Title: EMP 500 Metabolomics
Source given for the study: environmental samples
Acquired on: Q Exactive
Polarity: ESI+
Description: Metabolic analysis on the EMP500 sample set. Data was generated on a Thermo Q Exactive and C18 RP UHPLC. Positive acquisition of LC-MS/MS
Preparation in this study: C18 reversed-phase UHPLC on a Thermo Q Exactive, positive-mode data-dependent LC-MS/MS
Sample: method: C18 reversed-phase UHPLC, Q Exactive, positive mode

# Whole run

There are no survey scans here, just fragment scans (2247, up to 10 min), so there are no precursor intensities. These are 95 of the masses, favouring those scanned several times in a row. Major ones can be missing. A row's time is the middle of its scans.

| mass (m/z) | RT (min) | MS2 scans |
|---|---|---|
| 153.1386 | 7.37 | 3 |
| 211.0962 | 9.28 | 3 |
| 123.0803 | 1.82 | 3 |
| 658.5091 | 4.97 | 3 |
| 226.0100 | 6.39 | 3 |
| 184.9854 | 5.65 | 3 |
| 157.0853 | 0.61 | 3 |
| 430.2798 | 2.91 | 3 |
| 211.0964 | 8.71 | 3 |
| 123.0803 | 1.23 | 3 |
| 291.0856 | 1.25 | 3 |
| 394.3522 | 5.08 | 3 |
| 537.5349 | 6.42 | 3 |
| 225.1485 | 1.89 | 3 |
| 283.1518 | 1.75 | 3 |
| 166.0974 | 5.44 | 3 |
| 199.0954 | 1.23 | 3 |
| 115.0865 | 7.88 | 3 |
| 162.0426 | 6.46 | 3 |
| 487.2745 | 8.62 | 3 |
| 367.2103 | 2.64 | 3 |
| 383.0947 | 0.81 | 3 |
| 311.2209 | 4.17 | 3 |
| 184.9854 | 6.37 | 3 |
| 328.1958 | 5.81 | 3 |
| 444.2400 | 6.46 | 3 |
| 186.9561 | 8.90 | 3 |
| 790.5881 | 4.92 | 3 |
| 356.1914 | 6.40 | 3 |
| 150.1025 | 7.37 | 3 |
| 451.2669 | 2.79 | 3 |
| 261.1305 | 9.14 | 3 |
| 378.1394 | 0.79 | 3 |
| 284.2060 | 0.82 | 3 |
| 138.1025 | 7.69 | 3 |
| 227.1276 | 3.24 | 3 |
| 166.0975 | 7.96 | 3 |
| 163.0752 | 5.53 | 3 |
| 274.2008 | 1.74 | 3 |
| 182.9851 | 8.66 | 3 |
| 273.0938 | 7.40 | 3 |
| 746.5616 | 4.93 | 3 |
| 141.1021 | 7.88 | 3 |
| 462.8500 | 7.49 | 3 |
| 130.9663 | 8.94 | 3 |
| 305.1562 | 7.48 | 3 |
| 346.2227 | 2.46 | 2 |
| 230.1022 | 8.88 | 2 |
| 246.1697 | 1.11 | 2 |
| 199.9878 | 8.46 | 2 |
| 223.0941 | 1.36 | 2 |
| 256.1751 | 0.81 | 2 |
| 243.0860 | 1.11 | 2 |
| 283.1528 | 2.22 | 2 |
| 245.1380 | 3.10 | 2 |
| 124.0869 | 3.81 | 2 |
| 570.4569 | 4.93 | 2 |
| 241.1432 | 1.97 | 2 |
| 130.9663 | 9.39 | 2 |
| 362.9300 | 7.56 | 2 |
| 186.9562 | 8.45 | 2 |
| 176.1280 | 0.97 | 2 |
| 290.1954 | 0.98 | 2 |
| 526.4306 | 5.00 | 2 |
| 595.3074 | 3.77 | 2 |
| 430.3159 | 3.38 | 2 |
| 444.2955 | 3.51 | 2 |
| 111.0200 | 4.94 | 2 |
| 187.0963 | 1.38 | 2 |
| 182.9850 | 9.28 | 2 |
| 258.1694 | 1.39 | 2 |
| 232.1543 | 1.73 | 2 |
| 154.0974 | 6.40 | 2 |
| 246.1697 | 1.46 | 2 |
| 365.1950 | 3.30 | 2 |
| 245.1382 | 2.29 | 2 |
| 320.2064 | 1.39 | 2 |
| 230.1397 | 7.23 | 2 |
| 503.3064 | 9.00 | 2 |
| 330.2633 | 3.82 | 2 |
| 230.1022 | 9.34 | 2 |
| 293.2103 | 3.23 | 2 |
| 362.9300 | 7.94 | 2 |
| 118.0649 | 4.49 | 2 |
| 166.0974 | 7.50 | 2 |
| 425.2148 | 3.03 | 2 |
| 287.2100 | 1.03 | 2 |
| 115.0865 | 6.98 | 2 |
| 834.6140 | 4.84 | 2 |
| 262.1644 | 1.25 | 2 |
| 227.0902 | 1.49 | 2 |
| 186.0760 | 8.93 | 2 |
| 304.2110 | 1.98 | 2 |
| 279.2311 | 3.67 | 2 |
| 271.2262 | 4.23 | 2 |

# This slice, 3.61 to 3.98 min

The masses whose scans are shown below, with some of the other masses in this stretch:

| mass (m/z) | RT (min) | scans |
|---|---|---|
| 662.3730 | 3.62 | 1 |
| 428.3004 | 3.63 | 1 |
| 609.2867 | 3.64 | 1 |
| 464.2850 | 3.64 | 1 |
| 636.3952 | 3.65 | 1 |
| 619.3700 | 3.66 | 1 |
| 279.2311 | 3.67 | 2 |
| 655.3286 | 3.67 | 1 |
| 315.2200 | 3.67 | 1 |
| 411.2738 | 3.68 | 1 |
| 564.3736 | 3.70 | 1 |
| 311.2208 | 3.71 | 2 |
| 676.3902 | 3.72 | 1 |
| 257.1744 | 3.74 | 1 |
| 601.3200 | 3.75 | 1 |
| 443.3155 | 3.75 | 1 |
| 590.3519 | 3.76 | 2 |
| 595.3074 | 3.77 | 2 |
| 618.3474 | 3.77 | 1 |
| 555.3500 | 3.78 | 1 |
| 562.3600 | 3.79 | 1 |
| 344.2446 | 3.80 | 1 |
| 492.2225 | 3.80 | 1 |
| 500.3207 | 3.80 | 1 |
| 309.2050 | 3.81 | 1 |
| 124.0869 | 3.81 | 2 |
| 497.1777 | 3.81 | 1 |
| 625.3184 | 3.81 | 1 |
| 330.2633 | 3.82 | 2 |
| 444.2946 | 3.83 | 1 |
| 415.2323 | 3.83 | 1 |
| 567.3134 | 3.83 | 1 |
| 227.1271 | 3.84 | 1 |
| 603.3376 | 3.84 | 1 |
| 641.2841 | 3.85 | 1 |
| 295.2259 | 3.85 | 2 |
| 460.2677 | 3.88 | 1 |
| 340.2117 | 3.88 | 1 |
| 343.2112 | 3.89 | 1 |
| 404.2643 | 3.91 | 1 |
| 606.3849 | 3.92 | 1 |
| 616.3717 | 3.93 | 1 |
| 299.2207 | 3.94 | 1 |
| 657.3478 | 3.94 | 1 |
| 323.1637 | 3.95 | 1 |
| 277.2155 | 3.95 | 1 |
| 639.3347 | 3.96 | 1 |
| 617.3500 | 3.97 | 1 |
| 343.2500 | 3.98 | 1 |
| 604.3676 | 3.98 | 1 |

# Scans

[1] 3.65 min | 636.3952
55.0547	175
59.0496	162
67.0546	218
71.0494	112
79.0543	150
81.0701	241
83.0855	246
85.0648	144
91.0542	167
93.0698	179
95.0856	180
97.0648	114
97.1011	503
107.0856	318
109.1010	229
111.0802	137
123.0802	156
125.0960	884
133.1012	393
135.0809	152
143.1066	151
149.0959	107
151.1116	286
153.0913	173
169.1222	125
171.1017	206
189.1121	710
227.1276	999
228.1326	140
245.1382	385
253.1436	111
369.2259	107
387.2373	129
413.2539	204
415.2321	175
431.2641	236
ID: Ion formula probably C31H58NO12+.
Peaks:
  m/z 431.2641 C22H39O8+
  m/z 415.2321 C21H35O8+
  m/z 413.2539 C22H37O7+
  m/z 387.2373 C20H35O7+
  m/z 369.2259 C20H33O6+
  m/z 253.1436 C14H21O4+
  m/z 245.1382 C12H21O5+
  m/z 227.1276 C12H19O4+
  m/z 189.1121 C9H17O4+
  m/z 171.1017 C9H15O3+
  m/z 169.1222 C10H17O2+
  m/z 153.0913 C9H13O2+
  m/z 151.1116 C10H15O+
  m/z 149.0959 C10H13O+
  m/z 143.1066 C8H15O2+
  m/z 135.0809 C9H11O+
  m/z 133.1012 C10H13+
  m/z 125.0960 C8H13O+
  m/z 123.0802 C8H11O+
  m/z 111.0802 C7H11O+
  m/z 109.1010 C8H13+
  m/z 107.0856 C8H11+
  m/z 97.1011 C7H13+
  m/z 97.0648 C6H9O+
  m/z 95.0856 C7H11+
  m/z 93.0698 C7H9+
  m/z 91.0542 C7H7+
  m/z 85.0648 C5H9O+
  m/z 83.0855 C6H11+
  m/z 81.0701 C6H9+
  m/z 79.0543 C6H7+
  m/z 71.0494 C4H7O+
  m/z 67.0546 C5H7+
  m/z 59.0496 C3H7O+
  m/z 55.0547 C4H7+

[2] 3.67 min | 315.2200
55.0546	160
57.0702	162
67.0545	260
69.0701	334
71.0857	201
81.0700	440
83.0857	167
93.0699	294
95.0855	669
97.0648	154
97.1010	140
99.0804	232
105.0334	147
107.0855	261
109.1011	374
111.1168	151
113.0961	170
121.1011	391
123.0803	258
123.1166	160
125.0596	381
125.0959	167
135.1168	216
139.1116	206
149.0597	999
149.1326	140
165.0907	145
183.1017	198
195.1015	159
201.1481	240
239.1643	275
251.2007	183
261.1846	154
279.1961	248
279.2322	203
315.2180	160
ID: By mass alone: 149.1326 C11H17+, 139.1116 C9H15O+, 135.1168 C10H15+, 125.0959 C8H13O+, 123.1166 C9H15+, 123.0803 C8H11O+, 121.1011 C9H13+, 113.0961 C7H13O+, 111.1168 C8H15+, 109.1011 C8H13+, 107.0855 C8H11+, 99.0804 C6H11O+, 97.1010 C7H13+, 97.0648 C6H9O+, 95.0855 C7H11+, 93.0699 C7H9+, 83.0857 C6H11+, 81.0700 C6H9+, 71.0857 C5H11+, 69.0701 C5H9+, 67.0545 C5H7+, 57.0702 C4H9+, 55.0546 C4H7+.

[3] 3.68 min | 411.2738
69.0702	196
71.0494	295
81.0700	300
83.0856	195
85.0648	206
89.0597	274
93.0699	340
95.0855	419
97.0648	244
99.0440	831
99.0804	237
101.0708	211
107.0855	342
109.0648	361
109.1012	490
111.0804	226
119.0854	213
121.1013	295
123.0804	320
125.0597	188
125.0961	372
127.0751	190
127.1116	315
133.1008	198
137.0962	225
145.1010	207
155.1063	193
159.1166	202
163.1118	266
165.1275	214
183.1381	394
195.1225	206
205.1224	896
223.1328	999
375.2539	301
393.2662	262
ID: The ion is C23H39O6+. (p = 0.93).
Peaks:
  m/z 375.2539 C23H35O4+ (loss of 2 H2O)
  m/z 223.1328 C13H19O3+
  m/z 205.1224 C13H17O2+
  m/z 195.1225 C8H19O5+
  m/z 183.1381 C11H19O2+
  m/z 165.1275 C11H17O+
  m/z 163.1118 C11H15O+
  m/z 159.1166 C12H15+
  m/z 155.1063 C9H15O2+
  m/z 145.1010 C11H13+
  m/z 137.0962 C9H13O+
  m/z 133.1008 C10H13+
  m/z 127.1116 C8H15O+
  m/z 127.0751 C7H11O2+
  m/z 125.0961 C8H13O+
  m/z 125.0597 C7H9O2+
  m/z 123.0804 C8H11O+
  m/z 121.1013 C9H13+
  m/z 119.0854 C9H11+
  m/z 111.0804 C7H11O+
  m/z 109.1012 C8H13+
  m/z 109.0648 C7H9O+
  m/z 107.0855 C8H11+
  m/z 99.0804 C6H11O+
  m/z 99.0440 C5H7O2+
  m/z 97.0648 C6H9O+
  m/z 95.0855 C7H11+
  m/z 93.0699 C7H9+
  m/z 85.0648 C5H9O+
  m/z 83.0856 C6H11+
  m/z 81.0700 C6H9+
  m/z 71.0494 C4H7O+
  m/z 69.0702 C5H9+

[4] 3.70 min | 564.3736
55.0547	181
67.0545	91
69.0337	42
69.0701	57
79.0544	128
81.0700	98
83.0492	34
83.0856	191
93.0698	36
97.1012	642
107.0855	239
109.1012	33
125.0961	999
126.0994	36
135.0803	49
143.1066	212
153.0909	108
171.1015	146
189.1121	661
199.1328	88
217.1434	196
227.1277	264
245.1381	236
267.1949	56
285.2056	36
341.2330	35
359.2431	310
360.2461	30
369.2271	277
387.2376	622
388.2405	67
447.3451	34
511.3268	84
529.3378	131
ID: Ion C28H54NO10+, likely [M+NH4]+ of C28H50O10; structure open. (p = 0.95).
Peaks:
  m/z 529.3378 C28H49O9+ (loss of H2O + NH3)
  m/z 511.3268 C28H47O8+ (loss of 2 H2O + NH3)
  m/z 387.2376 C20H35O7+
  m/z 359.2431 C19H35O6+
  m/z 267.1949 C16H27O3+
  m/z 245.1381 C12H21O5+
  m/z 227.1277 C12H19O4+
  m/z 217.1434 C11H21O4+
  m/z 199.1328 C11H19O3+
  m/z 189.1121 C9H17O4+
  m/z 171.1015 C9H15O3+
  m/z 153.0909 C9H13O2+
  m/z 143.1066 C8H15O2+
  m/z 135.0803 C9H11O+
  m/z 125.0961 C8H13O+
  m/z 107.0855 C8H11+
  m/z 97.1012 C7H13+
  m/z 83.0856 C6H11+
  m/z 81.0700 C6H9+
  m/z 79.0544 C6H7+
  m/z 69.0701 C5H9+
  m/z 69.0337 C4H5O+
  m/z 67.0545 C5H7+
  m/z 55.0547 C4H7+

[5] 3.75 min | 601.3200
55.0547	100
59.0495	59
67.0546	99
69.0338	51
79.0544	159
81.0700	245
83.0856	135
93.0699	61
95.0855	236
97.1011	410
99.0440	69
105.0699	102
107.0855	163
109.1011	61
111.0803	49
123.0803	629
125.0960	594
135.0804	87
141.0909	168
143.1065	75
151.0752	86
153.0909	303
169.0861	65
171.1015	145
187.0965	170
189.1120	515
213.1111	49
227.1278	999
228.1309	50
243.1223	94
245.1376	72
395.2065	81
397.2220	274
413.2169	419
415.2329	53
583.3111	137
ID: Ion C30H49O12+, likely [M+H]+ of C30H48O12; structure open. (p = 0.93).
Peaks:
  m/z 583.3111 C30H47O11+ (loss of H2O)
  m/z 415.2329 C21H35O8+
  m/z 413.2169 C21H33O8+
  m/z 397.2220 C21H33O7+
  m/z 395.2065 C21H31O7+
  m/z 245.1376 C12H21O5+
  m/z 243.1223 C12H19O5+
  m/z 227.1278 C12H19O4+
  m/z 213.1111 C11H17O4+
  m/z 189.1120 C9H17O4+
  m/z 187.0965 C9H15O4+
  m/z 171.1015 C9H15O3+
  m/z 169.0861 C9H13O3+
  m/z 153.0909 C9H13O2+
  m/z 151.0752 C9H11O2+
  m/z 143.1065 C8H15O2+
  m/z 141.0909 C8H13O2+
  m/z 135.0804 C9H11O+
  m/z 125.0960 C8H13O+
  m/z 123.0803 C8H11O+
  m/z 111.0803 C7H11O+
  m/z 109.1011 C8H13+
  m/z 107.0855 C8H11+
  m/z 105.0699 C8H9+
  m/z 99.0440 C5H7O2+
  m/z 97.1011 C7H13+
  m/z 95.0855 C7H11+
  m/z 93.0699 C7H9+
  m/z 83.0856 C6H11+
  m/z 81.0700 C6H9+
  m/z 79.0544 C6H7+
  m/z 69.0338 C4H5O+
  m/z 67.0546 C5H7+
  m/z 59.0495 C3H7O+
  m/z 55.0547 C4H7+

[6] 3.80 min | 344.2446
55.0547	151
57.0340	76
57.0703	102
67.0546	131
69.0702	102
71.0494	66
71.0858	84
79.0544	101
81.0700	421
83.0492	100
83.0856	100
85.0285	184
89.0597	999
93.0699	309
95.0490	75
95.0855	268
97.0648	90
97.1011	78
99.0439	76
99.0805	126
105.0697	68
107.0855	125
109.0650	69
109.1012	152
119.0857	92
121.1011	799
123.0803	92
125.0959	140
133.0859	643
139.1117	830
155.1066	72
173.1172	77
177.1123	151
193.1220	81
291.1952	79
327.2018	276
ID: Ion C18H34NO5+, likely [M+NH4]+ of C18H30O5; structure open. (p = 0.93).
Peaks:
  m/z 291.1952 C18H27O3+ (loss of 2 H2O + NH3)
  m/z 173.1172 C9H17O3+
  m/z 155.1066 C9H15O2+
  m/z 139.1117 C9H15O+
  m/z 125.0959 C8H13O+
  m/z 123.0803 C8H11O+
  m/z 121.1011 C9H13+
  m/z 119.0857 C9H11+
  m/z 109.1012 C8H13+
  m/z 109.0650 C7H9O+
  m/z 107.0855 C8H11+
  m/z 105.0697 C8H9+
  m/z 99.0805 C6H11O+
  m/z 99.0439 C5H7O2+
  m/z 97.1011 C7H13+
  m/z 97.0648 C6H9O+
  m/z 95.0855 C7H11+
  m/z 95.0490 C6H7O+
  m/z 93.0699 C7H9+
  m/z 85.0285 C4H5O2+
  m/z 83.0856 C6H11+
  m/z 83.0492 C5H7O+
  m/z 81.0700 C6H9+
  m/z 79.0544 C6H7+
  m/z 71.0858 C5H11+
  m/z 71.0494 C4H7O+
  m/z 69.0702 C5H9+
  m/z 67.0546 C5H7+
  m/z 57.0703 C4H9+
  m/z 57.0340 C3H5O+
  m/z 55.0547 C4H7+

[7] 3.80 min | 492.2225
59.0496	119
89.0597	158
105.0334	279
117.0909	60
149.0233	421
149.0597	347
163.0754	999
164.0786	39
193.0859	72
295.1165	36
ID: Ion C25H34NO9+, likely [M+NH4]+ of C25H30O9; structure open. (p = 0.94). Class: Benzene and substituted derivatives.
Peaks:
  m/z 193.0859 C11H13O3+
  m/z 163.0754 C10H11O2+
  m/z 149.0597 C9H9O2+
  m/z 149.0233 C8H5O3+
  m/z 117.0909 C6H13O2+
  m/z 105.0334 C7H5O+
  m/z 89.0597 C4H9O2+
  m/z 59.0496 C3H7O+

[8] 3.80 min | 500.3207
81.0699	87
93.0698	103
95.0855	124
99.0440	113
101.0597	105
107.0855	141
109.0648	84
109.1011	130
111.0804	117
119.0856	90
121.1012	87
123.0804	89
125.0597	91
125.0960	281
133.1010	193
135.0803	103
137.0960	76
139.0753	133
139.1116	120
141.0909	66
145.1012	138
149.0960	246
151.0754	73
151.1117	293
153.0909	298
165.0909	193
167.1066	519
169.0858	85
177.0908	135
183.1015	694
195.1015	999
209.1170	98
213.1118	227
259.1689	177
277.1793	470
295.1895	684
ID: Ion C26H46NO8+, likely [M+NH4]+ of C26H42O8; structure open. (p = 0.95).
Peaks:
  m/z 295.1895 C17H27O4+
  m/z 277.1793 C17H25O3+
  m/z 259.1689 C17H23O2+
  m/z 213.1118 C11H17O4+
  m/z 209.1170 C12H17O3+
  m/z 195.1015 C11H15O3+
  m/z 183.1015 C10H15O3+
  m/z 177.0908 C11H13O2+
  m/z 169.0858 C9H13O3+
  m/z 167.1066 C10H15O2+
  m/z 165.0909 C10H13O2+
  m/z 153.0909 C9H13O2+
  m/z 151.1117 C10H15O+
  m/z 151.0754 C9H11O2+
  m/z 149.0960 C10H13O+
  m/z 145.1012 C11H13+
  m/z 141.0909 C8H13O2+
  m/z 139.1116 C9H15O+
  m/z 139.0753 C8H11O2+
  m/z 137.0960 C9H13O+
  m/z 135.0803 C9H11O+
  m/z 133.1010 C10H13+
  m/z 125.0960 C8H13O+
  m/z 125.0597 C7H9O2+
  m/z 123.0804 C8H11O+
  m/z 121.1012 C9H13+
  m/z 119.0856 C9H11+
  m/z 111.0804 C7H11O+
  m/z 109.1011 C8H13+
  m/z 109.0648 C7H9O+
  m/z 107.0855 C8H11+
  m/z 101.0597 C5H9O2+
  m/z 99.0440 C5H7O2+
  m/z 95.0855 C7H11+
  m/z 93.0698 C7H9+
  m/z 81.0699 C6H9+

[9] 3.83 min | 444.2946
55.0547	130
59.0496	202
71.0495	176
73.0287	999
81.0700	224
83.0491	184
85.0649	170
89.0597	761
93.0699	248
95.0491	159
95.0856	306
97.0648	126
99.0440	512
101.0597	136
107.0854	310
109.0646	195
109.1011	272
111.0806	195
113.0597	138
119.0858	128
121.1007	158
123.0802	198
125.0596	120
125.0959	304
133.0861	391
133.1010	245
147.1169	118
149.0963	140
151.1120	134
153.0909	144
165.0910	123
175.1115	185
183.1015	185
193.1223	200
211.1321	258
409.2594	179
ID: Ion C23H42NO7+, likely [M+NH4]+ of C23H38O7; structure open. (p = 0.95).
Peaks:
  m/z 409.2594 C23H37O6+ (loss of H2O + NH3)
  m/z 211.1321 C12H19O3+
  m/z 193.1223 C12H17O2+
  m/z 183.1015 C10H15O3+
  m/z 175.1115 C12H15O+
  m/z 165.0910 C10H13O2+
  m/z 153.0909 C9H13O2+
  m/z 151.1120 C10H15O+
  m/z 149.0963 C10H13O+
  m/z 147.1169 C11H15+
  m/z 133.1010 C10H13+
  m/z 133.0861 C6H13O3+
  m/z 125.0959 C8H13O+
  m/z 125.0596 C7H9O2+
  m/z 123.0802 C8H11O+
  m/z 121.1007 C9H13+
  m/z 119.0858 C9H11+
  m/z 113.0597 C6H9O2+
  m/z 111.0806 C7H11O+
  m/z 109.1011 C8H13+
  m/z 109.0646 C7H9O+
  m/z 107.0854 C8H11+
  m/z 101.0597 C5H9O2+
  m/z 99.0440 C5H7O2+
  m/z 97.0648 C6H9O+
  m/z 95.0856 C7H11+
  m/z 95.0491 C6H7O+
  m/z 93.0699 C7H9+
  m/z 89.0597 C4H9O2+
  m/z 85.0649 C5H9O+
  m/z 83.0491 C5H7O+
  m/z 81.0700 C6H9+
  m/z 73.0287 C3H5O2+
  m/z 71.0495 C4H7O+
  m/z 59.0496 C3H7O+
  m/z 55.0547 C4H7+

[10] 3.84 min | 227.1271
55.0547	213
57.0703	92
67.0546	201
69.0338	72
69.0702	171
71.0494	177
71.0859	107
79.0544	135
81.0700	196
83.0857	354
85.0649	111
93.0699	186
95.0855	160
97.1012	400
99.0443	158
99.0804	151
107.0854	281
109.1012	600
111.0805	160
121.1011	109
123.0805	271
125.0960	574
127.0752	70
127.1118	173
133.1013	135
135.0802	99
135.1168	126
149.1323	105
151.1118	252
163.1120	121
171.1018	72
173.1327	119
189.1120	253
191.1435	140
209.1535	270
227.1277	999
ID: The ion is C12H19O4+. (p = 1.00).
Peaks:
  m/z 227.1277 C12H19O4+ (precursor)
  m/z 189.1120 C9H17O4+ (loss of C3H2)
  m/z 171.1018 C9H15O3+ (loss of C3H4O)
  m/z 163.1120 C11H15O+ (loss of CH2O2 + H2O)
  m/z 151.1118 C10H15O+ (loss of C2H4O3)
  m/z 149.1323 C11H17+ (loss of CH2O4)
  m/z 135.1168 C10H15+ (loss of C2H4O4)
  m/z 135.0802 C9H11O+ (loss of C3H8O3)
  m/z 133.1013 C10H13+ (loss of C2H6O4)
  m/z 127.1118 C8H15O+
  m/z 127.0752 C7H11O2+
  m/z 125.0960 C8H13O+
  m/z 123.0805 C8H11O+
  m/z 121.1011 C9H13+
  m/z 111.0805 C7H11O+
  m/z 109.1012 C8H13+
  m/z 107.0854 C8H11+
  m/z 99.0804 C6H11O+
  m/z 99.0443 C5H7O2+
  m/z 97.1012 C7H13+
  m/z 95.0855 C7H11+
  m/z 93.0699 C7H9+
  m/z 85.0649 C5H9O+
  m/z 83.0857 C6H11+
  m/z 81.0700 C6H9+
  m/z 79.0544 C6H7+
  m/z 71.0859 C5H11+
  m/z 71.0494 C4H7O+
  m/z 69.0702 C5H9+
  m/z 69.0338 C4H5O+
  m/z 67.0546 C5H7+
  m/z 57.0703 C4H9+
  m/z 55.0547 C4H7+

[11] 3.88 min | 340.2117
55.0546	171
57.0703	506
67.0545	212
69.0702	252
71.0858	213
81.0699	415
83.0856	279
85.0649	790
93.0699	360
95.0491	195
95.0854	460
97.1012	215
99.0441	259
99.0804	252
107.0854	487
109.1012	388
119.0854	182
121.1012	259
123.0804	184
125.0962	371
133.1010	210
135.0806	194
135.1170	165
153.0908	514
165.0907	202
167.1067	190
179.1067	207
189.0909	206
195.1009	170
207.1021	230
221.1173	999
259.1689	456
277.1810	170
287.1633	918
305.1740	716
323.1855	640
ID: Ion C18H30NO5+, likely [M+NH4]+ of C18H26O5; structure open. (p = 0.96).
Peaks:
  m/z 323.1855 C18H27O5+ (loss of NH3)
  m/z 305.1740 C18H25O4+ (loss of H2O + NH3)
  m/z 287.1633 C18H23O3+ (loss of 2 H2O + NH3)
  m/z 277.1810 C17H25O3+ (loss of CH5NO2)
  m/z 259.1689 C17H23O2+
  m/z 221.1173 C13H17O3+
  m/z 207.1021 C12H15O3+
  m/z 195.1009 C11H15O3+
  m/z 179.1067 C11H15O2+
  m/z 167.1067 C10H15O2+
  m/z 165.0907 C10H13O2+
  m/z 153.0908 C9H13O2+
  m/z 135.1170 C10H15+
  m/z 135.0806 C9H11O+
  m/z 133.1010 C10H13+
  m/z 125.0962 C8H13O+
  m/z 123.0804 C8H11O+
  m/z 121.1012 C9H13+
  m/z 119.0854 C9H11+
  m/z 109.1012 C8H13+
  m/z 107.0854 C8H11+
  m/z 99.0804 C6H11O+
  m/z 99.0441 C5H7O2+
  m/z 97.1012 C7H13+
  m/z 95.0854 C7H11+
  m/z 95.0491 C6H7O+
  m/z 93.0699 C7H9+
  m/z 85.0649 C5H9O+
  m/z 83.0856 C6H11+
  m/z 81.0699 C6H9+
  m/z 71.0858 C5H11+
  m/z 69.0702 C5H9+
  m/z 67.0545 C5H7+
  m/z 57.0703 C4H9+
  m/z 55.0546 C4H7+

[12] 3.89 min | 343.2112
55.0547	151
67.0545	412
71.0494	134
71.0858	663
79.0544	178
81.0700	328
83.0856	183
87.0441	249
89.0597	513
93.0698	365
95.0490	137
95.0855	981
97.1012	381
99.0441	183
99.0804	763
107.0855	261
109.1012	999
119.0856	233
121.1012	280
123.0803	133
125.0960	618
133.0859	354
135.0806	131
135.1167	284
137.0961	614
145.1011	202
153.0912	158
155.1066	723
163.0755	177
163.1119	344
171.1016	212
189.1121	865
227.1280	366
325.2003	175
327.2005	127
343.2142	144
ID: The ion is C18H31O6+. (p = 0.96).
Peaks:
  m/z 343.2142 C18H31O6+ (precursor)
  m/z 325.2003 C18H29O5+ (loss of H2O)
  m/z 227.1280 C12H19O4+
  m/z 189.1121 C9H17O4+
  m/z 171.1016 C9H15O3+
  m/z 163.1119 C11H15O+
  m/z 163.0755 C10H11O2+
  m/z 155.1066 C9H15O2+
  m/z 153.0912 C9H13O2+
  m/z 145.1011 C11H13+
  m/z 137.0961 C9H13O+
  m/z 135.1167 C10H15+
  m/z 135.0806 C9H11O+
  m/z 133.0859 C6H13O3+
  m/z 125.0960 C8H13O+
  m/z 123.0803 C8H11O+
  m/z 121.1012 C9H13+
  m/z 119.0856 C9H11+
  m/z 109.1012 C8H13+
  m/z 107.0855 C8H11+
  m/z 99.0804 C6H11O+
  m/z 99.0441 C5H7O2+
  m/z 97.1012 C7H13+
  m/z 95.0855 C7H11+
  m/z 95.0490 C6H7O+
  m/z 93.0698 C7H9+
  m/z 89.0597 C4H9O2+
  m/z 87.0441 C4H7O2+
  m/z 83.0856 C6H11+
  m/z 81.0700 C6H9+
  m/z 79.0544 C6H7+
  m/z 71.0858 C5H11+
  m/z 71.0494 C4H7O+
  m/z 67.0545 C5H7+
  m/z 55.0547 C4H7+

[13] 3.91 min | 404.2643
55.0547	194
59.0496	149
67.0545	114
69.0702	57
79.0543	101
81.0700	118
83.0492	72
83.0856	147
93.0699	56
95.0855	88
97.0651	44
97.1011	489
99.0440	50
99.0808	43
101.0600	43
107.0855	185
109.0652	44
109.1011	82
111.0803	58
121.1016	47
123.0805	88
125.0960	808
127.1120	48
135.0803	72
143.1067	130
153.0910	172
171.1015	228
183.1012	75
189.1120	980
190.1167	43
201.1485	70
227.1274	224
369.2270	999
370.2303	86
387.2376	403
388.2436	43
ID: Ion C20H38NO7+, likely [M+NH4]+ of C20H34O7; structure open. (p = 0.96).
Peaks:
  m/z 387.2376 C20H35O7+ (loss of NH3)
  m/z 369.2270 C20H33O6+ (loss of H2O + NH3)
  m/z 227.1274 C12H19O4+
  m/z 201.1485 C11H21O3+
  m/z 189.1120 C9H17O4+
  m/z 183.1012 C10H15O3+
  m/z 171.1015 C9H15O3+
  m/z 153.0910 C9H13O2+
  m/z 143.1067 C8H15O2+
  m/z 135.0803 C9H11O+
  m/z 127.1120 C8H15O+
  m/z 125.0960 C8H13O+
  m/z 123.0805 C8H11O+
  m/z 121.1016 C9H13+
  m/z 111.0803 C7H11O+
  m/z 109.1011 C8H13+
  m/z 109.0652 C7H9O+
  m/z 107.0855 C8H11+
  m/z 101.0600 C5H9O2+
  m/z 99.0808 C6H11O+
  m/z 99.0440 C5H7O2+
  m/z 97.1011 C7H13+
  m/z 97.0651 C6H9O+
  m/z 95.0855 C7H11+
  m/z 93.0699 C7H9+
  m/z 83.0856 C6H11+
  m/z 83.0492 C5H7O+
  m/z 81.0700 C6H9+
  m/z 79.0543 C6H7+
  m/z 69.0702 C5H9+
  m/z 67.0545 C5H7+
  m/z 59.0496 C3H7O+
  m/z 55.0547 C4H7+

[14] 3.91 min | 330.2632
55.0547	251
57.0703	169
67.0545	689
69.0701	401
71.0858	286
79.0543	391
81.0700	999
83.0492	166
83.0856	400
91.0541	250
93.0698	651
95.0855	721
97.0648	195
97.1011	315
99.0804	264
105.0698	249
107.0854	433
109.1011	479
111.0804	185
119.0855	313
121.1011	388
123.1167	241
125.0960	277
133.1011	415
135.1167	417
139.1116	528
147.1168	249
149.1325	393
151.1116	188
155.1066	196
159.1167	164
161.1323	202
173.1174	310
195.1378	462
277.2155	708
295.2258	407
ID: Ion C18H36NO4+, likely [M+NH4]+ of C18H32O4; structure open. (p = 0.99).
Peaks:
  m/z 295.2258 C18H31O3+ (loss of H2O + NH3)
  m/z 277.2155 C18H29O2+ (loss of 2 H2O + NH3)
  m/z 173.1174 C9H17O3+
  m/z 161.1323 C12H17+
  m/z 159.1167 C12H15+
  m/z 155.1066 C9H15O2+
  m/z 151.1116 C10H15O+
  m/z 149.1325 C11H17+
  m/z 147.1168 C11H15+
  m/z 139.1116 C9H15O+
  m/z 135.1167 C10H15+
  m/z 133.1011 C10H13+
  m/z 125.0960 C8H13O+
  m/z 123.1167 C9H15+
  m/z 121.1011 C9H13+
  m/z 119.0855 C9H11+
  m/z 111.0804 C7H11O+
  m/z 109.1011 C8H13+
  m/z 107.0854 C8H11+
  m/z 105.0698 C8H9+
  m/z 99.0804 C6H11O+
  m/z 97.1011 C7H13+
  m/z 97.0648 C6H9O+
  m/z 95.0855 C7H11+
  m/z 93.0698 C7H9+
  m/z 91.0541 C7H7+
  m/z 83.0856 C6H11+
  m/z 83.0492 C5H7O+
  m/z 81.0700 C6H9+
  m/z 79.0543 C6H7+
  m/z 71.0858 C5H11+
  m/z 69.0701 C5H9+
  m/z 67.0545 C5H7+
  m/z 57.0703 C4H9+
  m/z 55.0547 C4H7+

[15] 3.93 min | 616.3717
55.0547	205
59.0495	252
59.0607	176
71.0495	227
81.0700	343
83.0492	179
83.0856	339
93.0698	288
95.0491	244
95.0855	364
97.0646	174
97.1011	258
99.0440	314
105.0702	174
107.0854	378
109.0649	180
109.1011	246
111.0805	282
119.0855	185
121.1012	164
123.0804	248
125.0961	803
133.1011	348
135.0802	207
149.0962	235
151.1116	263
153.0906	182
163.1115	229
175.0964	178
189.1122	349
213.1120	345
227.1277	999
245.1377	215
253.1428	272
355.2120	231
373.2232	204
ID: Ion formula probably C31H54NO11+. (p = 0.59).
Peaks:
  m/z 373.2232 C19H33O7+
  m/z 355.2120 C19H31O6+
  m/z 253.1428 C14H21O4+
  m/z 245.1377 C12H21O5+
  m/z 227.1277 C12H19O4+
  m/z 213.1120 C11H17O4+
  m/z 189.1122 C9H17O4+
  m/z 175.0964 C8H15O4+
  m/z 163.1115 C11H15O+
  m/z 153.0906 C9H13O2+
  m/z 151.1116 C10H15O+
  m/z 149.0962 C10H13O+
  m/z 135.0802 C9H11O+
  m/z 133.1011 C10H13+
  m/z 125.0961 C8H13O+
  m/z 123.0804 C8H11O+
  m/z 121.1012 C9H13+
  m/z 119.0855 C9H11+
  m/z 111.0805 C7H11O+
  m/z 109.1011 C8H13+
  m/z 109.0649 C7H9O+
  m/z 107.0854 C8H11+
  m/z 105.0702 C8H9+
  m/z 99.0440 C5H7O2+
  m/z 97.1011 C7H13+
  m/z 97.0646 C6H9O+
  m/z 95.0855 C7H11+
  m/z 95.0491 C6H7O+
  m/z 93.0698 C7H9+
  m/z 83.0856 C6H11+
  m/z 83.0492 C5H7O+
  m/z 81.0700 C6H9+
  m/z 71.0495 C4H7O+
  m/z 59.0495 C3H7O+
  m/z 55.0547 C4H7+

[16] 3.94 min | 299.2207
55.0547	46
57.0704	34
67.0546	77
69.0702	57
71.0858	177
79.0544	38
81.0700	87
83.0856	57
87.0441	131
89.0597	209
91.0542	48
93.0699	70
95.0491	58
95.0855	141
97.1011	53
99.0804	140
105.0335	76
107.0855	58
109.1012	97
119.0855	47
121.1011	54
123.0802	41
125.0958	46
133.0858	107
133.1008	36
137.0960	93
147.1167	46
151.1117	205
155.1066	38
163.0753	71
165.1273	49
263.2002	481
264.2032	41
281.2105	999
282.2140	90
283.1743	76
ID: Ion C17H31O4+, likely [M+H]+ of C17H30O4; structure open. (p = 0.84).
Peaks:
  m/z 281.2105 C17H29O3+ (loss of H2O)
  m/z 263.2002 C17H27O2+ (loss of 2 H2O)
  m/z 165.1273 C11H17O+
  m/z 163.0753 C10H11O2+
  m/z 151.1117 C10H15O+
  m/z 147.1167 C11H15+
  m/z 137.0960 C9H13O+
  m/z 125.0958 C8H13O+
  m/z 123.0802 C8H11O+
  m/z 121.1011 C9H13+
  m/z 119.0855 C9H11+
  m/z 109.1012 C8H13+
  m/z 107.0855 C8H11+
  m/z 105.0335 C7H5O+
  m/z 99.0804 C6H11O+
  m/z 97.1011 C7H13+
  m/z 95.0855 C7H11+
  m/z 95.0491 C6H7O+
  m/z 93.0699 C7H9+
  m/z 91.0542 C7H7+
  m/z 87.0441 C4H7O2+
  m/z 83.0856 C6H11+
  m/z 81.0700 C6H9+
  m/z 71.0858 C5H11+
  m/z 69.0702 C5H9+
  m/z 67.0546 C5H7+
  m/z 55.0547 C4H7+

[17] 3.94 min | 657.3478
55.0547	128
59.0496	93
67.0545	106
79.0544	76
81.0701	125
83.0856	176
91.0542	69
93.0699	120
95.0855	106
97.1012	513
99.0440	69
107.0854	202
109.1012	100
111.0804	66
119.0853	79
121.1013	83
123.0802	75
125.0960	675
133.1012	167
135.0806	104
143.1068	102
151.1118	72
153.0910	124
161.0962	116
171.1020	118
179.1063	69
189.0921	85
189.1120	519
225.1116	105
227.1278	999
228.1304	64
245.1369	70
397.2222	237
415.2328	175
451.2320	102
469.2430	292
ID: Ion C33H53O13+, likely [M+H]+ of C33H52O13; structure open. (p = 0.91).
Peaks:
  m/z 469.2430 C24H37O9+
  m/z 451.2320 C24H35O8+
  m/z 415.2328 C21H35O8+
  m/z 397.2222 C21H33O7+
  m/z 227.1278 C12H19O4+
  m/z 225.1116 C12H17O4+
  m/z 189.1120 C9H17O4+
  m/z 179.1063 C11H15O2+
  m/z 171.1020 C9H15O3+
  m/z 161.0962 C11H13O+
  m/z 153.0910 C9H13O2+
  m/z 151.1118 C10H15O+
  m/z 143.1068 C8H15O2+
  m/z 135.0806 C9H11O+
  m/z 133.1012 C10H13+
  m/z 125.0960 C8H13O+
  m/z 123.0802 C8H11O+
  m/z 121.1013 C9H13+
  m/z 119.0853 C9H11+
  m/z 111.0804 C7H11O+
  m/z 109.1012 C8H13+
  m/z 107.0854 C8H11+
  m/z 99.0440 C5H7O2+
  m/z 97.1012 C7H13+
  m/z 95.0855 C7H11+
  m/z 93.0699 C7H9+
  m/z 91.0542 C7H7+
  m/z 83.0856 C6H11+
  m/z 81.0701 C6H9+
  m/z 79.0544 C6H7+
  m/z 67.0545 C5H7+
  m/z 59.0496 C3H7O+
  m/z 55.0547 C4H7+

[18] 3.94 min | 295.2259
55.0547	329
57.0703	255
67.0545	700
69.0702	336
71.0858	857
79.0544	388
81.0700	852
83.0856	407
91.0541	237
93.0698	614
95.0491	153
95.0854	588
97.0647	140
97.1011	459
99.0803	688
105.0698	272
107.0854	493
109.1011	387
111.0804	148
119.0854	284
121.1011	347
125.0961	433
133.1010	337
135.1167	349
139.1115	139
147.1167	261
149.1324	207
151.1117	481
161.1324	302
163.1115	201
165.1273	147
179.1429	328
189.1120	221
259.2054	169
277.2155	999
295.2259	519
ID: Elutes with scan 14, and the two masses fit one molecule, C18H32O4, as [M+NH4]+ there and [M+H-H2O]+ here. The ion is then C18H31O3+.
Peaks:
  m/z 295.2259 C18H31O3+ (precursor)
  m/z 277.2155 C18H29O2+ (loss of H2O)
  m/z 259.2054 C18H27O+ (loss of 2 H2O)
  m/z 179.1429 C12H19O+
  m/z 165.1273 C11H17O+
  m/z 163.1115 C11H15O+
  m/z 161.1324 C12H17+
  m/z 151.1117 C10H15O+
  m/z 149.1324 C11H17+
  m/z 147.1167 C11H15+
  m/z 139.1115 C9H15O+
  m/z 135.1167 C10H15+
  m/z 133.1010 C10H13+
  m/z 125.0961 C8H13O+
  m/z 121.1011 C9H13+
  m/z 119.0854 C9H11+
  m/z 111.0804 C7H11O+
  m/z 109.1011 C8H13+
  m/z 107.0854 C8H11+
  m/z 105.0698 C8H9+
  m/z 99.0803 C6H11O+
  m/z 97.1011 C7H13+
  m/z 97.0647 C6H9O+
  m/z 95.0854 C7H11+
  m/z 95.0491 C6H7O+
  m/z 93.0698 C7H9+
  m/z 91.0541 C7H7+
  m/z 83.0856 C6H11+
  m/z 81.0700 C6H9+
  m/z 79.0544 C6H7+
  m/z 71.0858 C5H11+
  m/z 69.0702 C5H9+
  m/z 67.0545 C5H7+
  m/z 57.0703 C4H9+
  m/z 55.0547 C4H7+

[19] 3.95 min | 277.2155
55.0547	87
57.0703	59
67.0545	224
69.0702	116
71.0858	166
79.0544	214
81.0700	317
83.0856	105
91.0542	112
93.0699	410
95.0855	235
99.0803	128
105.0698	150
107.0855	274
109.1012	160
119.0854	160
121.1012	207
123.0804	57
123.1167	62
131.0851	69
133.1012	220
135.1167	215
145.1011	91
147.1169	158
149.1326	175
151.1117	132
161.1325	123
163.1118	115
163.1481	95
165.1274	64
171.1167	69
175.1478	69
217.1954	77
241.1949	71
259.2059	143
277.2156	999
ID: The ion is C18H29O2+. (p = 1.00).
Peaks:
  m/z 277.2156 C18H29O2+ (precursor)
  m/z 259.2059 C18H27O+ (loss of H2O)
  m/z 241.1949 C18H25+ (loss of 2 H2O)
  m/z 217.1954 C16H25+ (loss of C2H4O2)
  m/z 175.1478 C13H19+
  m/z 165.1274 C11H17O+
  m/z 163.1481 C12H19+
  m/z 163.1118 C11H15O+
  m/z 161.1325 C12H17+
  m/z 151.1117 C10H15O+
  m/z 149.1326 C11H17+
  m/z 147.1169 C11H15+
  m/z 145.1011 C11H13+
  m/z 135.1167 C10H15+
  m/z 133.1012 C10H13+
  m/z 131.0851 C10H11+
  m/z 123.1167 C9H15+
  m/z 123.0804 C8H11O+
  m/z 121.1012 C9H13+
  m/z 119.0854 C9H11+
  m/z 109.1012 C8H13+
  m/z 107.0855 C8H11+
  m/z 105.0698 C8H9+
  m/z 99.0803 C6H11O+
  m/z 95.0855 C7H11+
  m/z 93.0699 C7H9+
  m/z 91.0542 C7H7+
  m/z 83.0856 C6H11+
  m/z 81.0700 C6H9+
  m/z 79.0544 C6H7+
  m/z 71.0858 C5H11+
  m/z 69.0702 C5H9+
  m/z 67.0545 C5H7+
  m/z 57.0703 C4H9+
  m/z 55.0547 C4H7+

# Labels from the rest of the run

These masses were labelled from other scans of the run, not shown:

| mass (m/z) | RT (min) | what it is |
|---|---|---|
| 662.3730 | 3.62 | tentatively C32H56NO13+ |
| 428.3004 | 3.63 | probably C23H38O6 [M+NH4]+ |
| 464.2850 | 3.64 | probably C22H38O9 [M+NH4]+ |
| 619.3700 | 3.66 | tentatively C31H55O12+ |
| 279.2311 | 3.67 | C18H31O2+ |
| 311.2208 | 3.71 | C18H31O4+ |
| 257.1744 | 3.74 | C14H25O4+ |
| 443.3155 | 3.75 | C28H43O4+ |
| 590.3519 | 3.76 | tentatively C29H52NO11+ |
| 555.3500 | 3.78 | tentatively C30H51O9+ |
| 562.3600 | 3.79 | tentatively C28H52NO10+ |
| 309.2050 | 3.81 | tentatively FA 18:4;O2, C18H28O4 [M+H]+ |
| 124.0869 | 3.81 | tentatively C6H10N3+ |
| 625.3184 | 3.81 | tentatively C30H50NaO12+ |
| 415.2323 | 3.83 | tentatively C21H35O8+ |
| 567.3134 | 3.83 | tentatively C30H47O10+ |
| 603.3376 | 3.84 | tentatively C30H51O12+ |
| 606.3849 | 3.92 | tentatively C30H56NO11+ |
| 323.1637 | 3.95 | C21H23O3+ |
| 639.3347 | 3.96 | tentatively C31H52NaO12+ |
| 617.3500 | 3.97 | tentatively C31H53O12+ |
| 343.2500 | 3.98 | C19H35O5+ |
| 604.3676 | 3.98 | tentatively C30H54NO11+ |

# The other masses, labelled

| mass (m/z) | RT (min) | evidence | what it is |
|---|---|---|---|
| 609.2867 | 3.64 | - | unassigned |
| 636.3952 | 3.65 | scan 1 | tentatively C31H58NO12+ |
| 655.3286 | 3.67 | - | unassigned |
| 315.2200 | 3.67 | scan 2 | unassigned |
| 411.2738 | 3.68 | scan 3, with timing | probably [M+H]+ of the molecule that gives 428.3004 (C23H38O6) |
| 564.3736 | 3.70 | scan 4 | probably C28H50O10 [M+NH4]+ |
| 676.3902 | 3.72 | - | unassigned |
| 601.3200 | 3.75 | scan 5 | probably C30H48O12 [M+H]+ |
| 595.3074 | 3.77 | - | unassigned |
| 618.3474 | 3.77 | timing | probably [M+NH4]+ of the molecule that gives 601.3200 (C30H48O12) |
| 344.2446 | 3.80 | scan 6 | probably C18H30O5 [M+NH4]+ |
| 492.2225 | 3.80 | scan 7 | probably C25H30O9 [M+NH4]+ |
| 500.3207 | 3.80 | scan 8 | probably C26H42O8 [M+NH4]+ |
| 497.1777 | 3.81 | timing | probably [M+Na]+ of the molecule that gives 492.2225 (C25H30O9) |
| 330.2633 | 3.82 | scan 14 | probably C18H32O4 [M+NH4]+ |
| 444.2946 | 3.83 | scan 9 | probably C23H38O7 [M+NH4]+ |
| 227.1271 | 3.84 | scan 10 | C12H19O4+ |
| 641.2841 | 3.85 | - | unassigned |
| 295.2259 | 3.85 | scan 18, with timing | probably [M+H-H2O]+ of the molecule that gives 330.2633 (C18H32O4) |
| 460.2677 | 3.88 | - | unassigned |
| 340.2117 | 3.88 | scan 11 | probably C18H26O5 [M+NH4]+ |
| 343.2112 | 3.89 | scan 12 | C18H31O6+ |
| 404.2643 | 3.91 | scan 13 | probably C20H34O7 [M+NH4]+ |
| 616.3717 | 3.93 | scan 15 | tentatively C31H54NO11+ |
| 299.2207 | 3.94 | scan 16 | probably C17H30O4 [M+H]+ |
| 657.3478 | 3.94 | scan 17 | probably C33H52O13 [M+H]+ |
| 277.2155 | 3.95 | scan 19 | C18H29O2+ |

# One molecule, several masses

- At 3.63 min, 2 masses probably come from one molecule, C23H38O6: 428.3004 [M+NH4]+ and 411.2738 [M+H]+.
- At 3.75 min, 2 masses probably come from one molecule, C30H48O12: 601.3200 [M+H]+ and 618.3474 [M+NH4]+.
- At 3.80 min, 2 masses probably come from one molecule, C25H30O9: 492.2225 [M+NH4]+ and 497.1777 [M+Na]+.
- At 3.82 min, 2 masses probably come from one molecule, C18H32O4: 330.2633 [M+NH4]+ and 295.2259 [M+H-H2O]+.